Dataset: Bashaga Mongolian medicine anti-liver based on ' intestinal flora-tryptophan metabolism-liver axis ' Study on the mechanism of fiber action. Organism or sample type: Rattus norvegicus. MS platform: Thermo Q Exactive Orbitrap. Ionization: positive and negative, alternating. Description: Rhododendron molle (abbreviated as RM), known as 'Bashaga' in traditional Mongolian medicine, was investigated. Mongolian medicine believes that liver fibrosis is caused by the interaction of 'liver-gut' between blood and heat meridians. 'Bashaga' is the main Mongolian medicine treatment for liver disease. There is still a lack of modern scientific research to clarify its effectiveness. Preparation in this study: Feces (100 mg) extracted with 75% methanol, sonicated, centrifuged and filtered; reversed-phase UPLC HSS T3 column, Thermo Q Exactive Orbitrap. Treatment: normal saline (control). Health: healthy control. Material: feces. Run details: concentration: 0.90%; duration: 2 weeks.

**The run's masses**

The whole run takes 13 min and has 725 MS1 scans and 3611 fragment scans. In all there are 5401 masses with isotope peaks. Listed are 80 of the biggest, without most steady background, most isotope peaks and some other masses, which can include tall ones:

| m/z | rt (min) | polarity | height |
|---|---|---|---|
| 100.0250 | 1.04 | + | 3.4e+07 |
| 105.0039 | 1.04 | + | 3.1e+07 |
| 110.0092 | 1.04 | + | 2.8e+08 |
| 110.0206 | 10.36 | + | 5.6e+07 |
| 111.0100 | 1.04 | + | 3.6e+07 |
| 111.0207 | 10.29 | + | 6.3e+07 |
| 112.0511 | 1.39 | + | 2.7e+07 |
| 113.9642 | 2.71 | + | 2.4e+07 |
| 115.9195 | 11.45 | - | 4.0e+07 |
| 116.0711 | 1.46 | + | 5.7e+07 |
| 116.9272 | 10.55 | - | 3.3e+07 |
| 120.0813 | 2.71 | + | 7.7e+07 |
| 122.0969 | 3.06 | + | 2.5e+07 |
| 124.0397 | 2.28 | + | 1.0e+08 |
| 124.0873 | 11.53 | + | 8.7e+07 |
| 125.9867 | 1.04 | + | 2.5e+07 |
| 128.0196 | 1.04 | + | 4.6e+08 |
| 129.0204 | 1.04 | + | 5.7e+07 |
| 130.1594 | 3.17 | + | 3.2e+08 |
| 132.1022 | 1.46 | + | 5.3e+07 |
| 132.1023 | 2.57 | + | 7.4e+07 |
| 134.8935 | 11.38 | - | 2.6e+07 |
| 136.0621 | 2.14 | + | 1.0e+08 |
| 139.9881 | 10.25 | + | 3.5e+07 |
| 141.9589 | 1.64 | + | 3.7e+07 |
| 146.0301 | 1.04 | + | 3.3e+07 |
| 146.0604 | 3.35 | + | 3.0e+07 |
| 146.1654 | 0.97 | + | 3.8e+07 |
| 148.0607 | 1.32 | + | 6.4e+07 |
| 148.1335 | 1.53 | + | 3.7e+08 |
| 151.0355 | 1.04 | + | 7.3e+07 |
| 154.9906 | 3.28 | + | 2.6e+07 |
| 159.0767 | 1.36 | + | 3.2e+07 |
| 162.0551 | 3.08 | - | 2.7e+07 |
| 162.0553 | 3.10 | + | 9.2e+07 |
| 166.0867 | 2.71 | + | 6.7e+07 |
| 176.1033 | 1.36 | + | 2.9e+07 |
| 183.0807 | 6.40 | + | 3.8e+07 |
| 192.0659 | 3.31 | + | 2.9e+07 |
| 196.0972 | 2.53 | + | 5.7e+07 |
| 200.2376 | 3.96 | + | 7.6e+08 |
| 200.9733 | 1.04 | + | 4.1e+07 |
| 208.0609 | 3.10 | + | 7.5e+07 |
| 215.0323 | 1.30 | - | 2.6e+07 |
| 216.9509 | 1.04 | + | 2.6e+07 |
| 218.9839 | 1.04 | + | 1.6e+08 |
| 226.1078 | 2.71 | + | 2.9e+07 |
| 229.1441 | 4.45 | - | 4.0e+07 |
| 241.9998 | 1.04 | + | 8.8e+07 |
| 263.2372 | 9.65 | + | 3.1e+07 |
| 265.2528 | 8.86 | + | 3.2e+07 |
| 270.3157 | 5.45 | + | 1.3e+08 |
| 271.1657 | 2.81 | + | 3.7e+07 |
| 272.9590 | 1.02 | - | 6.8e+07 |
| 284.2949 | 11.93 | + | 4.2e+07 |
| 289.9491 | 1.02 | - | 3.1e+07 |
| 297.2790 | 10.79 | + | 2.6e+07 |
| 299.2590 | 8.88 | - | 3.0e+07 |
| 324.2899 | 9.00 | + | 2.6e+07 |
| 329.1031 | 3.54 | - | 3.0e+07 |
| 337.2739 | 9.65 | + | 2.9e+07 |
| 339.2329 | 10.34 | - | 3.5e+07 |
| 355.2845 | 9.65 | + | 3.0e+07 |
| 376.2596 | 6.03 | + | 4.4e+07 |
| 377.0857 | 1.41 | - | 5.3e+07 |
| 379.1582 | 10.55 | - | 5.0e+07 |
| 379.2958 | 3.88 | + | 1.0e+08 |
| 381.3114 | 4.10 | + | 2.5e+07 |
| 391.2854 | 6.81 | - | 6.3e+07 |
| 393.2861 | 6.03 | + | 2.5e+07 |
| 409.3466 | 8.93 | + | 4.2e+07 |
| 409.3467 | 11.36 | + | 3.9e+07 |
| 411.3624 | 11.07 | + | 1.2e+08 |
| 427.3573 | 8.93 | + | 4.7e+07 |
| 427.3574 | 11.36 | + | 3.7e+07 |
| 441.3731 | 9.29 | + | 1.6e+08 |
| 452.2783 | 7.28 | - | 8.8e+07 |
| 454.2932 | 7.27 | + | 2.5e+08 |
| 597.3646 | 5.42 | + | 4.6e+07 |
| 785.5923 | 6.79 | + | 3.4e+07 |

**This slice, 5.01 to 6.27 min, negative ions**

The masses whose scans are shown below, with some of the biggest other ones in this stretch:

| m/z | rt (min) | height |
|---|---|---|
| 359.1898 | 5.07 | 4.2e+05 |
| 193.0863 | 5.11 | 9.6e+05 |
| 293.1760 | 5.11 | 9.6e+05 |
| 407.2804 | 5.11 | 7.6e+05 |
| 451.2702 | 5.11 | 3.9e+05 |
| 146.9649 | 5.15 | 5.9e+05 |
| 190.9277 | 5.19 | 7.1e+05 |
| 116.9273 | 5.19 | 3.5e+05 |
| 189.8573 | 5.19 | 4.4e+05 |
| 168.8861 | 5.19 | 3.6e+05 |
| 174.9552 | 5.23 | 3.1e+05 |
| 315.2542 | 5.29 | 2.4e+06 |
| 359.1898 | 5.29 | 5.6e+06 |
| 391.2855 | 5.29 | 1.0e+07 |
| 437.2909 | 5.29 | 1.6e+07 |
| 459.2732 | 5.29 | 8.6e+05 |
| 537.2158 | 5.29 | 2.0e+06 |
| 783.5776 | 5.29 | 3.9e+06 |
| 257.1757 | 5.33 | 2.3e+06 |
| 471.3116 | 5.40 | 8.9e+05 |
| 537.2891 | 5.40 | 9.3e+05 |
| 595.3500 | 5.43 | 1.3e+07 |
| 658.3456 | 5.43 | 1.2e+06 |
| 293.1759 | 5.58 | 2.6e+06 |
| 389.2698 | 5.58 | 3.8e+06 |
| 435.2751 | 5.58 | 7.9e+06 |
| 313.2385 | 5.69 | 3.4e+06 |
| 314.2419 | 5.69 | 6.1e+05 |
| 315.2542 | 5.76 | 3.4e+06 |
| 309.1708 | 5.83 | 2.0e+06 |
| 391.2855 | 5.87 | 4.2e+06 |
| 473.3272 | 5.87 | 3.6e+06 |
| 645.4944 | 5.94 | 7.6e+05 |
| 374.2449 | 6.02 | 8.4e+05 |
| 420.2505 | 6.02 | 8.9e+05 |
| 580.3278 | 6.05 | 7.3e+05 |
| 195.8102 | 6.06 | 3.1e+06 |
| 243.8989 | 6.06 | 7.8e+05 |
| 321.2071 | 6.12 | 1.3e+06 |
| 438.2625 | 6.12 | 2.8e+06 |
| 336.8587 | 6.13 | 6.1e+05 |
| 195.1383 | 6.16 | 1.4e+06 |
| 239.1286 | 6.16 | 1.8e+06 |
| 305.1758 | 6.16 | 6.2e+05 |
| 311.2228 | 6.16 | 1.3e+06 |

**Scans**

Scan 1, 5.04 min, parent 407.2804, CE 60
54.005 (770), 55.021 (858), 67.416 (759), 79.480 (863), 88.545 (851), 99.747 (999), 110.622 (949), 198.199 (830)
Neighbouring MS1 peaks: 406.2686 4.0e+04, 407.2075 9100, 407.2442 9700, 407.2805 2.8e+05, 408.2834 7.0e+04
Ion formula probably C24H39O5-. Much of the strong signal is not assigned to this ion.

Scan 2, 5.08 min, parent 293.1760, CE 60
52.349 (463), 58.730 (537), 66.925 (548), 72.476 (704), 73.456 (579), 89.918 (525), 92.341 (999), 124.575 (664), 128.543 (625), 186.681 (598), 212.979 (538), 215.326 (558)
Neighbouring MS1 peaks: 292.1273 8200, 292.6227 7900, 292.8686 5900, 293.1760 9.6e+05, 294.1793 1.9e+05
Ion formula probably C17H25O4-. Much of the strong signal is not assigned to this ion.

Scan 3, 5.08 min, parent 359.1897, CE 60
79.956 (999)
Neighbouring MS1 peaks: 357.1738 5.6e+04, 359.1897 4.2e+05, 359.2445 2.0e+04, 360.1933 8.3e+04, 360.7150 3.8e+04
Ion formula probably C18H31O5S-. Another ion of the same compound would help confirm this.

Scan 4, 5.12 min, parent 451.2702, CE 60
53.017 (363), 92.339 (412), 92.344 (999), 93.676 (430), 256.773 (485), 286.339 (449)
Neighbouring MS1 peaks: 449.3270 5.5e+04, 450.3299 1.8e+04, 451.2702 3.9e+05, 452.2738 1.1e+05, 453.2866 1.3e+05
Ion formula probably C25H39O7-. Another ion of the same compound would help confirm this. Much of the strong signal is not assigned to this ion.

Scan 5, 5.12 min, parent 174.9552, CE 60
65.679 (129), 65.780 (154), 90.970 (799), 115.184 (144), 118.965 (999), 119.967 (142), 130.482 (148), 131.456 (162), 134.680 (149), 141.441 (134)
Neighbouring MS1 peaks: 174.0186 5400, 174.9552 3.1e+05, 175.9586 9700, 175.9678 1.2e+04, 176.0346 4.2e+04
Reads as inorganic or metal-containing ion. This scan alone may not settle the call.

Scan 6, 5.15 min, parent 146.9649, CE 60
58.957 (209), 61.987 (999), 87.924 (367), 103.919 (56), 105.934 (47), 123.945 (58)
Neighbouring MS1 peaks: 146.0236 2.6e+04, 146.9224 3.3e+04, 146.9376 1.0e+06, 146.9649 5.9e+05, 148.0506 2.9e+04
Reads as inorganic or metal-containing ion. The spectrum may be mixed.

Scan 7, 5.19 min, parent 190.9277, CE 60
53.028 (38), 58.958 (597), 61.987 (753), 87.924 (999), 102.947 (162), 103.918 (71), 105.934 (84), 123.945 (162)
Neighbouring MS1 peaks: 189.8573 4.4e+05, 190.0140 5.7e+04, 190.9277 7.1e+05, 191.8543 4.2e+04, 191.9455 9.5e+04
Reads as inorganic or metal-containing ion.

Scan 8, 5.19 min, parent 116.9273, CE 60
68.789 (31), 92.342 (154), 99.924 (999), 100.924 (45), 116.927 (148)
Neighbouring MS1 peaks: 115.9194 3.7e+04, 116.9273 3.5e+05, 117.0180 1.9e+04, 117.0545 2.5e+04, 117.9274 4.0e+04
Reads as inorganic or metal-containing ion. This scan alone may not settle the call.

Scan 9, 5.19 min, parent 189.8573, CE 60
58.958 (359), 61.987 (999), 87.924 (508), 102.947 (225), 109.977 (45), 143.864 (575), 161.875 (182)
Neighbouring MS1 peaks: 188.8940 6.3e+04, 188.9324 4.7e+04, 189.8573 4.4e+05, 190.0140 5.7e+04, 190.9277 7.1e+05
Reads as inorganic or metal-containing ion.

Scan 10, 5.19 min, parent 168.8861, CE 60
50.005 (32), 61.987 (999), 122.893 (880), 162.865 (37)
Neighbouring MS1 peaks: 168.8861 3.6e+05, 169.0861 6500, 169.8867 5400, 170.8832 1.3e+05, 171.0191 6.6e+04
Reads as inorganic or metal-containing ion. This scan alone may not settle the call.

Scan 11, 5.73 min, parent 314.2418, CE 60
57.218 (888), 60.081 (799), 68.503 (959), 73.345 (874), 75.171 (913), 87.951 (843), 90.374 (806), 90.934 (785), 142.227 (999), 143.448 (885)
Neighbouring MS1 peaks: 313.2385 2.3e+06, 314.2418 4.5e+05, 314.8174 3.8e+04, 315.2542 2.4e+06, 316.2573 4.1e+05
Ion formula probably C18H33O4-. What was isolated is the M+1 isotope of that ion.

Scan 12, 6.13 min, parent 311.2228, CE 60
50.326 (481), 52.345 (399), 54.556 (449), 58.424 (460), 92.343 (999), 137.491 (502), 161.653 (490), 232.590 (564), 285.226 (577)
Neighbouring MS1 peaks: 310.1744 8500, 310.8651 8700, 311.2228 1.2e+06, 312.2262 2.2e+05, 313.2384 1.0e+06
Ion formula probably C18H31O4-. This scan alone may not settle the call. Much of the strong signal is not assigned to this ion.

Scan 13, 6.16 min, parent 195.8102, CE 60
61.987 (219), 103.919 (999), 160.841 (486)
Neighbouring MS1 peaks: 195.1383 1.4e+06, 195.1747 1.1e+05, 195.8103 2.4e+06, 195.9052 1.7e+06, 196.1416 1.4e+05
Reads as inorganic or metal-containing ion. This scan alone may not settle the call. The spectrum may be mixed.

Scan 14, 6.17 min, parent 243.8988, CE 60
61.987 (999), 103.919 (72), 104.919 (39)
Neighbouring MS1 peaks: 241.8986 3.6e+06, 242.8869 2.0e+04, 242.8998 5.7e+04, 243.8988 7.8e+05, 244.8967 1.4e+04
Reads as inorganic or metal-containing ion.

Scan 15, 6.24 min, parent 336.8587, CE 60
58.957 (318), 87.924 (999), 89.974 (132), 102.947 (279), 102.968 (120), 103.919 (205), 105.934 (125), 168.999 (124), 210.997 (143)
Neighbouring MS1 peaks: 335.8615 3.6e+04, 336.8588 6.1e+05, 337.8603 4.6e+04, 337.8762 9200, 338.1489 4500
Reads as inorganic or metal-containing ion. This scan alone may not settle the call.

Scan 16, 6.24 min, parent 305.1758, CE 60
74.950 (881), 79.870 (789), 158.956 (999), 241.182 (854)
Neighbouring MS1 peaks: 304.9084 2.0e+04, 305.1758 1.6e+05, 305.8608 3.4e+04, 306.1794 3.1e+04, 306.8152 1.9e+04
Ion formula probably C18H25O4-. Much of the strong signal is not assigned to this ion.

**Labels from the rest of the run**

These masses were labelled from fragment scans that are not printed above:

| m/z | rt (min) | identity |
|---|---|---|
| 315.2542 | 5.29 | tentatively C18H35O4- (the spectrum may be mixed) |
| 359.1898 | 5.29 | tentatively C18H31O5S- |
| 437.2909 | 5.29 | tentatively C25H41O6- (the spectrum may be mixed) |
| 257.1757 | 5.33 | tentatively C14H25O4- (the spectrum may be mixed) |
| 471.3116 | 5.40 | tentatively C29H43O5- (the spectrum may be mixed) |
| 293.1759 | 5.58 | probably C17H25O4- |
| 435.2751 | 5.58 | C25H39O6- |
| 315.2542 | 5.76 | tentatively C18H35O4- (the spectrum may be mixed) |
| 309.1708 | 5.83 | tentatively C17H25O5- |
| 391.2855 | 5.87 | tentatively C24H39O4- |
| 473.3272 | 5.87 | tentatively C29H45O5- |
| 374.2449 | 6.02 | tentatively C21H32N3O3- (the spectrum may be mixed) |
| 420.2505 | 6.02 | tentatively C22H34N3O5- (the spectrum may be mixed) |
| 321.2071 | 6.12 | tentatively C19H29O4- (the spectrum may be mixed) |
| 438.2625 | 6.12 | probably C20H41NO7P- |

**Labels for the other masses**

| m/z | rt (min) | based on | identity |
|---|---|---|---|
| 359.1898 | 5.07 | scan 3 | tentatively C18H31O5S- |
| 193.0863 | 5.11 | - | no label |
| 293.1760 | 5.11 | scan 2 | tentatively C17H25O4- (the spectrum may be mixed) |
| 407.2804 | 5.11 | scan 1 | tentatively C24H39O5- (the spectrum may be mixed) |
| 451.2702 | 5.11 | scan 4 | tentatively C25H39O7- (the spectrum may be mixed) |
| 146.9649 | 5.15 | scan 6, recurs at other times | probably an inorganic or metal-containing ion (perhaps background, or a peak's tail) |
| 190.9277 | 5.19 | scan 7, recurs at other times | probably an inorganic or metal-containing ion (perhaps background, or a peak's tail) |
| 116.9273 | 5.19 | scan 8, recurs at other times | probably an inorganic or metal-containing ion (perhaps background, or a peak's tail) |
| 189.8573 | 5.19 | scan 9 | probably an inorganic or metal-containing ion |
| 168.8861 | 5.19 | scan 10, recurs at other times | probably an inorganic or metal-containing ion (perhaps background, or a peak's tail) |
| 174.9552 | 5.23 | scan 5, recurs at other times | probably an inorganic or metal-containing ion (perhaps background, or a peak's tail) |
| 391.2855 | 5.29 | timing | probably [M-H]- of the molecule that gives 437.2909 (tentatively C24H40O4) |
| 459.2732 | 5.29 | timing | probably [M-H+HCOONa]- of the molecule that gives 437.2909 (tentatively C24H40O4) |
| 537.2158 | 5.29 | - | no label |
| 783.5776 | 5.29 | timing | probably [2M-H]- of the molecule that gives 437.2909 (tentatively C24H40O4) |
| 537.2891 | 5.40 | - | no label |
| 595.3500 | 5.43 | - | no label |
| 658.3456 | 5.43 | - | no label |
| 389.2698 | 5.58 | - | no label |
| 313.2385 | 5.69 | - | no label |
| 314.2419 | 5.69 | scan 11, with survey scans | probably an isotope peak of 313.2385 |
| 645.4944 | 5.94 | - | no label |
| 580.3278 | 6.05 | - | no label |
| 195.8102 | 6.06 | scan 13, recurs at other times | probably an inorganic or metal-containing ion (perhaps background, or a peak's tail) |
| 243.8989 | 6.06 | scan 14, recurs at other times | probably an inorganic or metal-containing ion (perhaps background, or a peak's tail) |
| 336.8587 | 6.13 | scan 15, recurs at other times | probably an inorganic or metal-containing ion (perhaps background, or a peak's tail) |
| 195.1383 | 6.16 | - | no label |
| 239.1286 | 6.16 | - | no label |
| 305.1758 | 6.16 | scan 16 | tentatively C18H25O4- (the spectrum may be mixed) |
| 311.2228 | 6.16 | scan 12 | tentatively C18H31O4- (the spectrum may be mixed) |

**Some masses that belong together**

- At 5.29 min, 4 masses probably come from one molecule, C24H40O4: 437.2909 [M+HCOO]-, 391.2855 [M-H]-, 459.2732 [M-H+HCOONa]- and 783.5776 [2M-H]-.